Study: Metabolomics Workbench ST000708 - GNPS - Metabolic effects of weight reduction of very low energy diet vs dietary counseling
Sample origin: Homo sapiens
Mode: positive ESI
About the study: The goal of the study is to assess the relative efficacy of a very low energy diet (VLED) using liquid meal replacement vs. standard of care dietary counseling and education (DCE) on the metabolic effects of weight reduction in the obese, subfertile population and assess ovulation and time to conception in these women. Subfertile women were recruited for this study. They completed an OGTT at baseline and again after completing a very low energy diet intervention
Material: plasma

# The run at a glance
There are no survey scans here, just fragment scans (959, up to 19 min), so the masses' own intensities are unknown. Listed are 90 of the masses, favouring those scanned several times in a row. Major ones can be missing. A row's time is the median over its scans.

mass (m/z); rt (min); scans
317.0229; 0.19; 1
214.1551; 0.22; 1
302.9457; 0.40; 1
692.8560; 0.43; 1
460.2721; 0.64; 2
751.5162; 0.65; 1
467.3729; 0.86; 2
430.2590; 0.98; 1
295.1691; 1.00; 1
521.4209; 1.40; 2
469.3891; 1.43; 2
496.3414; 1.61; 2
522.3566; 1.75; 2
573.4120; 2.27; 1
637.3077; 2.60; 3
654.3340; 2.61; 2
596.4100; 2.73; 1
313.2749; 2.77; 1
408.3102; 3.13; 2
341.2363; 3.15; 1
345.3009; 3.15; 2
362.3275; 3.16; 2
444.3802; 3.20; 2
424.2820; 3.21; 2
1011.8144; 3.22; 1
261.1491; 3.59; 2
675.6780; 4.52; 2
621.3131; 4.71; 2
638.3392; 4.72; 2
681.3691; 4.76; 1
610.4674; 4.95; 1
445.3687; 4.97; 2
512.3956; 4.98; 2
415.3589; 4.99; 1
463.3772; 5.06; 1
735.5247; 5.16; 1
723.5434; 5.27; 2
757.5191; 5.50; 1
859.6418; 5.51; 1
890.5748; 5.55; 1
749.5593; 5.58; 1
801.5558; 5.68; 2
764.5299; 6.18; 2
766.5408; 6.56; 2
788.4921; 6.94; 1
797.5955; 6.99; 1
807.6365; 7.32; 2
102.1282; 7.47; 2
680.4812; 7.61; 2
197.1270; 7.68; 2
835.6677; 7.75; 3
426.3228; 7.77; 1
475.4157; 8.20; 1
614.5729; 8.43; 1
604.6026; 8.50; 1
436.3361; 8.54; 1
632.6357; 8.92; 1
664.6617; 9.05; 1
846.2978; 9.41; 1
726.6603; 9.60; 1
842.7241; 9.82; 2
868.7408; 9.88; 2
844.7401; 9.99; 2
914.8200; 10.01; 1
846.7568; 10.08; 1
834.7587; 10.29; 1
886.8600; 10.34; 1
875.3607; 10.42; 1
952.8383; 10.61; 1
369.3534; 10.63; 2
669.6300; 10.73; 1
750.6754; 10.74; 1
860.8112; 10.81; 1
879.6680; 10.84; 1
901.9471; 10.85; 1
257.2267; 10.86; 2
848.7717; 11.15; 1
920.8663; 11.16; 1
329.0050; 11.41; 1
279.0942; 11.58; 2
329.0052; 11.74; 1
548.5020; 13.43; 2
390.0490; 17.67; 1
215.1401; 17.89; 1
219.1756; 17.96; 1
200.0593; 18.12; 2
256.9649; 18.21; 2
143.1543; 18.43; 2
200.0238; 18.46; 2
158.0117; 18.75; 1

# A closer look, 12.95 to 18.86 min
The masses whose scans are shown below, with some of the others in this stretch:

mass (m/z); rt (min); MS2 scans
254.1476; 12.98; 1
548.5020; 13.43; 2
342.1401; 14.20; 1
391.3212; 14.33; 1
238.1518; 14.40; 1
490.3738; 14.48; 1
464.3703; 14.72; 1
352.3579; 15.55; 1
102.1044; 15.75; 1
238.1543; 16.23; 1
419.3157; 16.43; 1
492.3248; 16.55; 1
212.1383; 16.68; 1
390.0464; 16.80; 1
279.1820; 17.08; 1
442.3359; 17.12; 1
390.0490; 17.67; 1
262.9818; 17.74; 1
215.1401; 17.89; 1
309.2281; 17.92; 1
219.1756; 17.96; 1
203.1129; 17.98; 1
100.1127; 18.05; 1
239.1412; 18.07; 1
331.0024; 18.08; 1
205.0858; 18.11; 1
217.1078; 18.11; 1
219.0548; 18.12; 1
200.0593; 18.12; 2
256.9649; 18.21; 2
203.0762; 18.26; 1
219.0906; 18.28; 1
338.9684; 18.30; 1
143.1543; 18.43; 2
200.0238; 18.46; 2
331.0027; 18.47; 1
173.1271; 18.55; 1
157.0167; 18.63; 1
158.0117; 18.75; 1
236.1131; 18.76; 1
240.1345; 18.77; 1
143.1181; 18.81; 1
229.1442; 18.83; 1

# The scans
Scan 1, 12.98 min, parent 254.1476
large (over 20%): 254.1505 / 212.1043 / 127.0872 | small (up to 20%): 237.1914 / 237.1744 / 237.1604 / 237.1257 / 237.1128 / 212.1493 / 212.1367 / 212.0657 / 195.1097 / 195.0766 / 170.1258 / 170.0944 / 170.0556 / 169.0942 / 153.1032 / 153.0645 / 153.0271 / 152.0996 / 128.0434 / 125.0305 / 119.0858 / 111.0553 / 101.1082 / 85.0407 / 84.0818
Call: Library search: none. Formula: undetermined. Neutral losses: C2H2O to 212.1367. Small ions: 170.0556 C6H8N3O3+, 101.1082 C5H13N2+, 85.0407 C3H5N2O+, 84.0818 C5H10N+. Commonly read as 84.0818 (lysine or pipecolate immonium), though other structures fit.

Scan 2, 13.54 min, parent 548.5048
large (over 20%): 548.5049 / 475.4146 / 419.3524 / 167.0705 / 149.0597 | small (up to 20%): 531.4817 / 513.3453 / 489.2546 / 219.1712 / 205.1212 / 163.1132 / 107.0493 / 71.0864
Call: [M+NH4]+ of C35H62O3; probably Irganox 1076, CCCCCCCCCCCCCCCCCCOC(=O)CCc1cc(C(C)(C)C)c(O)c(C(C)(C)C)c1 or a near isomer.
Possible structures for C35H62O3 [M+NH4]+ (probability): Irganox 1076, CCCCCCCCCCCCCCCCCCOC(=O)CCc1cc(C(C)(C)C)c(O)c(C(C)(C)C)c1 (0.39); octadecyl 3-(2,3-ditert-butyl-4-hydroxyphenyl)propanoate, CCCCCCCCCCCCCCCCCCOC(=O)CCc1ccc(O)c(C(C)(C)C)c1C(C)(C)C (0.03); other (0.58)

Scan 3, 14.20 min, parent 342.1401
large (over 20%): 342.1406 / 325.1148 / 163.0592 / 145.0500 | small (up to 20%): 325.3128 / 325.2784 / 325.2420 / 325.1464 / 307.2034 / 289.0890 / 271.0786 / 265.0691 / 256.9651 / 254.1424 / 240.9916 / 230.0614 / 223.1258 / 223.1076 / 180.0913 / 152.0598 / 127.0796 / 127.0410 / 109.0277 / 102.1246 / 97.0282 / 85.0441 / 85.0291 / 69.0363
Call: Composition C12H24NO10+; not identified further.

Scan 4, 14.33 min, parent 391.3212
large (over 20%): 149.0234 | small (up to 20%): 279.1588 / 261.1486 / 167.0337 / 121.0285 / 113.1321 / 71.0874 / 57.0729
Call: Tentative composition C25H43O3+. This scan alone may not settle the call.

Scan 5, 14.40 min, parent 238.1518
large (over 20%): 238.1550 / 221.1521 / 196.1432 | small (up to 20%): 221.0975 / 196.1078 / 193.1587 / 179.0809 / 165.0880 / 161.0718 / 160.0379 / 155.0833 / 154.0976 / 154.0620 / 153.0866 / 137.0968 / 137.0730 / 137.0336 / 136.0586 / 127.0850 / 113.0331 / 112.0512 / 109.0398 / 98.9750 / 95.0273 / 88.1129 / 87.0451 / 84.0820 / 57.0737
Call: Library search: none. Formula: undetermined. Small ions: 88.1129 C5H14N+, 87.0451 C4H7O2+, 84.0820 C5H10N+. Commonly read as 84.0820 (lysine or pipecolate immonium), though other structures fit.

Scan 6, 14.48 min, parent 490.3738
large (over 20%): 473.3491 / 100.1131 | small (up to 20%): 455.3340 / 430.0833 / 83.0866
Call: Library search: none. Tentative formulas, best first: C26H52NO7+, score 0.77; C30H52NO2S+, score 0.11. Neutral losses: NH3 to 473.3491. Small ions: 100.1131 C6H14N+, 83.0866 C6H11+.

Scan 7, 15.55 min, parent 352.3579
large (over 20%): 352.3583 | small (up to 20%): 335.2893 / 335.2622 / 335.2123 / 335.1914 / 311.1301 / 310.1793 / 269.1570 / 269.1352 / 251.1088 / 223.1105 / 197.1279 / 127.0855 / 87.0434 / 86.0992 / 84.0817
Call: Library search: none. Formula: undetermined. Small ions: 87.0434 C4H7O2+, 84.0817 C5H10N+. Commonly read as 84.0817 (lysine or pipecolate immonium), though other structures fit.

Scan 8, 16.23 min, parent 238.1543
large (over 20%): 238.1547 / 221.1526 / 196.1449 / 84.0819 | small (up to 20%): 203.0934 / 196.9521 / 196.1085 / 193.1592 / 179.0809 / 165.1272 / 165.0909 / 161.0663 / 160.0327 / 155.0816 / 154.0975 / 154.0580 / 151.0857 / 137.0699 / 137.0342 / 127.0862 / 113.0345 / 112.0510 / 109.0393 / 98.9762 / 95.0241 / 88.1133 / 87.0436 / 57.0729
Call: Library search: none. Tentative formulas, best first: C12H20N3O2+, score 0.10. Neutral losses: C3H9N to 179.0809. Small ions: 113.0345 C4H5N2O2+, 95.0241 C4H3N2O+, 88.1133 C5H14N+, 87.0436 C4H7O2+, 84.0819 C5H10N+. Commonly read as 84.0819 (lysine or pipecolate immonium), though other structures fit.

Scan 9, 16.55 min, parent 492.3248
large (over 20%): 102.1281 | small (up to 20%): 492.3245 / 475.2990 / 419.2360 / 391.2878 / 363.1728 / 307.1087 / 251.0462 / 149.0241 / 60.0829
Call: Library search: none. Tentative formulas, best first: C30H42N3O3+, score 0.49; C28H47NO4P+, score 0.15. Neutral losses: NH3 to 475.2990. Small ions: 102.1281 C6H16N+.

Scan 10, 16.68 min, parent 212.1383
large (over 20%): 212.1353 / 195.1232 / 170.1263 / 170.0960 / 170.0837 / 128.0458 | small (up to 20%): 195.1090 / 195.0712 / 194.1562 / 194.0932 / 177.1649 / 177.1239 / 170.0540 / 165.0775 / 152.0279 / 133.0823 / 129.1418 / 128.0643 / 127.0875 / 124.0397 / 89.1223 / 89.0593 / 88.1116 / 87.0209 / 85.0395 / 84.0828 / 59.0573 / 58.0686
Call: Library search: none. Formula: undetermined. Neutral losses: C2H2O to 170.1263. Small ions: 89.0593 C4H9O2+, 88.1116 C5H14N+, 85.0395 C3H5N2O+. Commonly read as 89.0593 (polyethylene glycol unit), though other structures fit.

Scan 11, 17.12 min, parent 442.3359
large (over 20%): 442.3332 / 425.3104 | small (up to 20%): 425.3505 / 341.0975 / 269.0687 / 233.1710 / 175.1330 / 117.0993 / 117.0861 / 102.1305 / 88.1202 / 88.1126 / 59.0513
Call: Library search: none. Tentative formulas, best first: C25H48NO3S+, score 0.49. Neutral losses: NH3 to 425.3104.

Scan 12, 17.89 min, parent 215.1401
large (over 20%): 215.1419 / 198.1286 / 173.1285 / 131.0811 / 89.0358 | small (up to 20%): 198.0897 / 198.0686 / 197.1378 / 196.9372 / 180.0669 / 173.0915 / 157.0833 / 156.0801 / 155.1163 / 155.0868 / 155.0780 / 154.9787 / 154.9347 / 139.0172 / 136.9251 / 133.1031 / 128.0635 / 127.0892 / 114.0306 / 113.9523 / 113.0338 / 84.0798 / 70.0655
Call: Tentative composition C10H19N2O3+. This spectrum alone may not be enough to confirm it.

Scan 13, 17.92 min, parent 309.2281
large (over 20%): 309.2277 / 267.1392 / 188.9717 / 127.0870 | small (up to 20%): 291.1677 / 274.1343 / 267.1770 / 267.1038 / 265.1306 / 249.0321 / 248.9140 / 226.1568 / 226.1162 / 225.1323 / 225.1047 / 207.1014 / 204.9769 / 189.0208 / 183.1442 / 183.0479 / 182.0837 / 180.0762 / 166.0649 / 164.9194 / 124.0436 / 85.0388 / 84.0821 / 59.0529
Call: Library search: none. Formula: undetermined. Small ions: 85.0388 C3H5N2O+, 84.0821 C5H10N+. Commonly read as 84.0821 (lysine or pipecolate immonium), though other structures fit.

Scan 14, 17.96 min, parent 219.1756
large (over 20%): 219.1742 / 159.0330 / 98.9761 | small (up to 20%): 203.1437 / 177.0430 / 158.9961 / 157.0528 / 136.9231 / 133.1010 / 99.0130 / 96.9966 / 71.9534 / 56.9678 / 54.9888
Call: Tentative composition C15H23O+. This spectrum alone may not be enough to confirm it. Much of the strong signal is not assigned to this ion.

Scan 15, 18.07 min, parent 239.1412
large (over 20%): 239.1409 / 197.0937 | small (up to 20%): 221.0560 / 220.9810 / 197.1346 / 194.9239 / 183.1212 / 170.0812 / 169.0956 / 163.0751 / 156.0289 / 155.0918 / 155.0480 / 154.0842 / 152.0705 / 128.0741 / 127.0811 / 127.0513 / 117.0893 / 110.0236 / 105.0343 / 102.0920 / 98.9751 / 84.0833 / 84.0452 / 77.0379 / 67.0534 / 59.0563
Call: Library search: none. Formula: undetermined. Neutral losses: C3H6 to 197.0937.

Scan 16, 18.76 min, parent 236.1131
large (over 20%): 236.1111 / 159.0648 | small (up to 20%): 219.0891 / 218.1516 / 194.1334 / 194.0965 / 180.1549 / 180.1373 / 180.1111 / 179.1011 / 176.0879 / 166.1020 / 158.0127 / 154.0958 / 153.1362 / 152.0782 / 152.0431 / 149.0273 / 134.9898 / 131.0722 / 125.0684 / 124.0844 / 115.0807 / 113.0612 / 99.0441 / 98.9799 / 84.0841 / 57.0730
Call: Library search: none. Tentative formulas, best first: C9H18NO6+, score 0.40.

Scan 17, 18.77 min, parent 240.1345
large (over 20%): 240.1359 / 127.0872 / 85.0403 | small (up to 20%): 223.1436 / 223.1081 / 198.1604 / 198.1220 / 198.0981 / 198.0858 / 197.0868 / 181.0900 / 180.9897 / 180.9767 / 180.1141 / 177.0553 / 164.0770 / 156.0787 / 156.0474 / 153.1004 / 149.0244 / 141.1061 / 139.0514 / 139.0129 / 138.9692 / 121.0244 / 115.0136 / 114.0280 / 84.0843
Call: Tentative composition C11H18N3O3+.

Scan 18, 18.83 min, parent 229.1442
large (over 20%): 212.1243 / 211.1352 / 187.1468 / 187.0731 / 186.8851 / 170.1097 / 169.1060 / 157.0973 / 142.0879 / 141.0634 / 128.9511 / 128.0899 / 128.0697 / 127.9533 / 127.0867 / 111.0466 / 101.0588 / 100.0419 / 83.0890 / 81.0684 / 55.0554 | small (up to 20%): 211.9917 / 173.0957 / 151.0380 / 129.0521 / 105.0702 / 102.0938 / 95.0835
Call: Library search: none. Formula: undetermined. Small ions: 55.0554 C4H7+.

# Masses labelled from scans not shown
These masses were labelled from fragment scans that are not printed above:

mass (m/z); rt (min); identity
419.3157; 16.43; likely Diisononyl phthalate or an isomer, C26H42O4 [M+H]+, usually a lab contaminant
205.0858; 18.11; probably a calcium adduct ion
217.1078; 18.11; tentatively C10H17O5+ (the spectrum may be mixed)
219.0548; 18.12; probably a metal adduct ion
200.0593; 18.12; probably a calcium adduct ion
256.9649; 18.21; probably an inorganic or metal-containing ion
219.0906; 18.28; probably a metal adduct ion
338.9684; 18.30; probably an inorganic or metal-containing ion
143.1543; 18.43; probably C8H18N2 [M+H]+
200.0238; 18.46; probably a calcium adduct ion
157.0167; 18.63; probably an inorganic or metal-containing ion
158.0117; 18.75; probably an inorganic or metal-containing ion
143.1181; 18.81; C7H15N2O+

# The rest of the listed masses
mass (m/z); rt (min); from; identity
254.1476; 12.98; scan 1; unknown
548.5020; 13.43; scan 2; likely Irganox 1076 or an isomer, C35H62O3 [M+NH4]+, usually a lab contaminant
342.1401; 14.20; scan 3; probably C12H24NO10+
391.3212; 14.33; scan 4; tentatively C25H43O3+
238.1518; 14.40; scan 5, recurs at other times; unknown (perhaps background, or a peak's tail)
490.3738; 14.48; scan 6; unknown
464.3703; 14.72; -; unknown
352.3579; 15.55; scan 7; unknown
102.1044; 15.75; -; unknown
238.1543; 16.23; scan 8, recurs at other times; unknown (perhaps background, or a peak's tail)
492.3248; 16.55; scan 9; unknown
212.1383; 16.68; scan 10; unknown
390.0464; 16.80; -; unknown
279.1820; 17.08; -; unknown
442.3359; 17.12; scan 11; unknown
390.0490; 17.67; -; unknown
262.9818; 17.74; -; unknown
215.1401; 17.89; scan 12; tentatively C10H19N2O3+
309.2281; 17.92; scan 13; unknown
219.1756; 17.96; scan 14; tentatively C15H23O+ (the spectrum may be mixed)
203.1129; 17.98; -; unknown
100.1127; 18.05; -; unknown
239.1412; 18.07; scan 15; unknown
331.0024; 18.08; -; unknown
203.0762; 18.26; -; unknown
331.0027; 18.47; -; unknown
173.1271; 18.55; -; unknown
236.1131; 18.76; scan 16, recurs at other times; unknown (perhaps background, or a peak's tail)
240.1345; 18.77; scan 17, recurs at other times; tentatively C11H18N3O3+ (perhaps background, or a peak's tail)
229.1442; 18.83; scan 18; unknown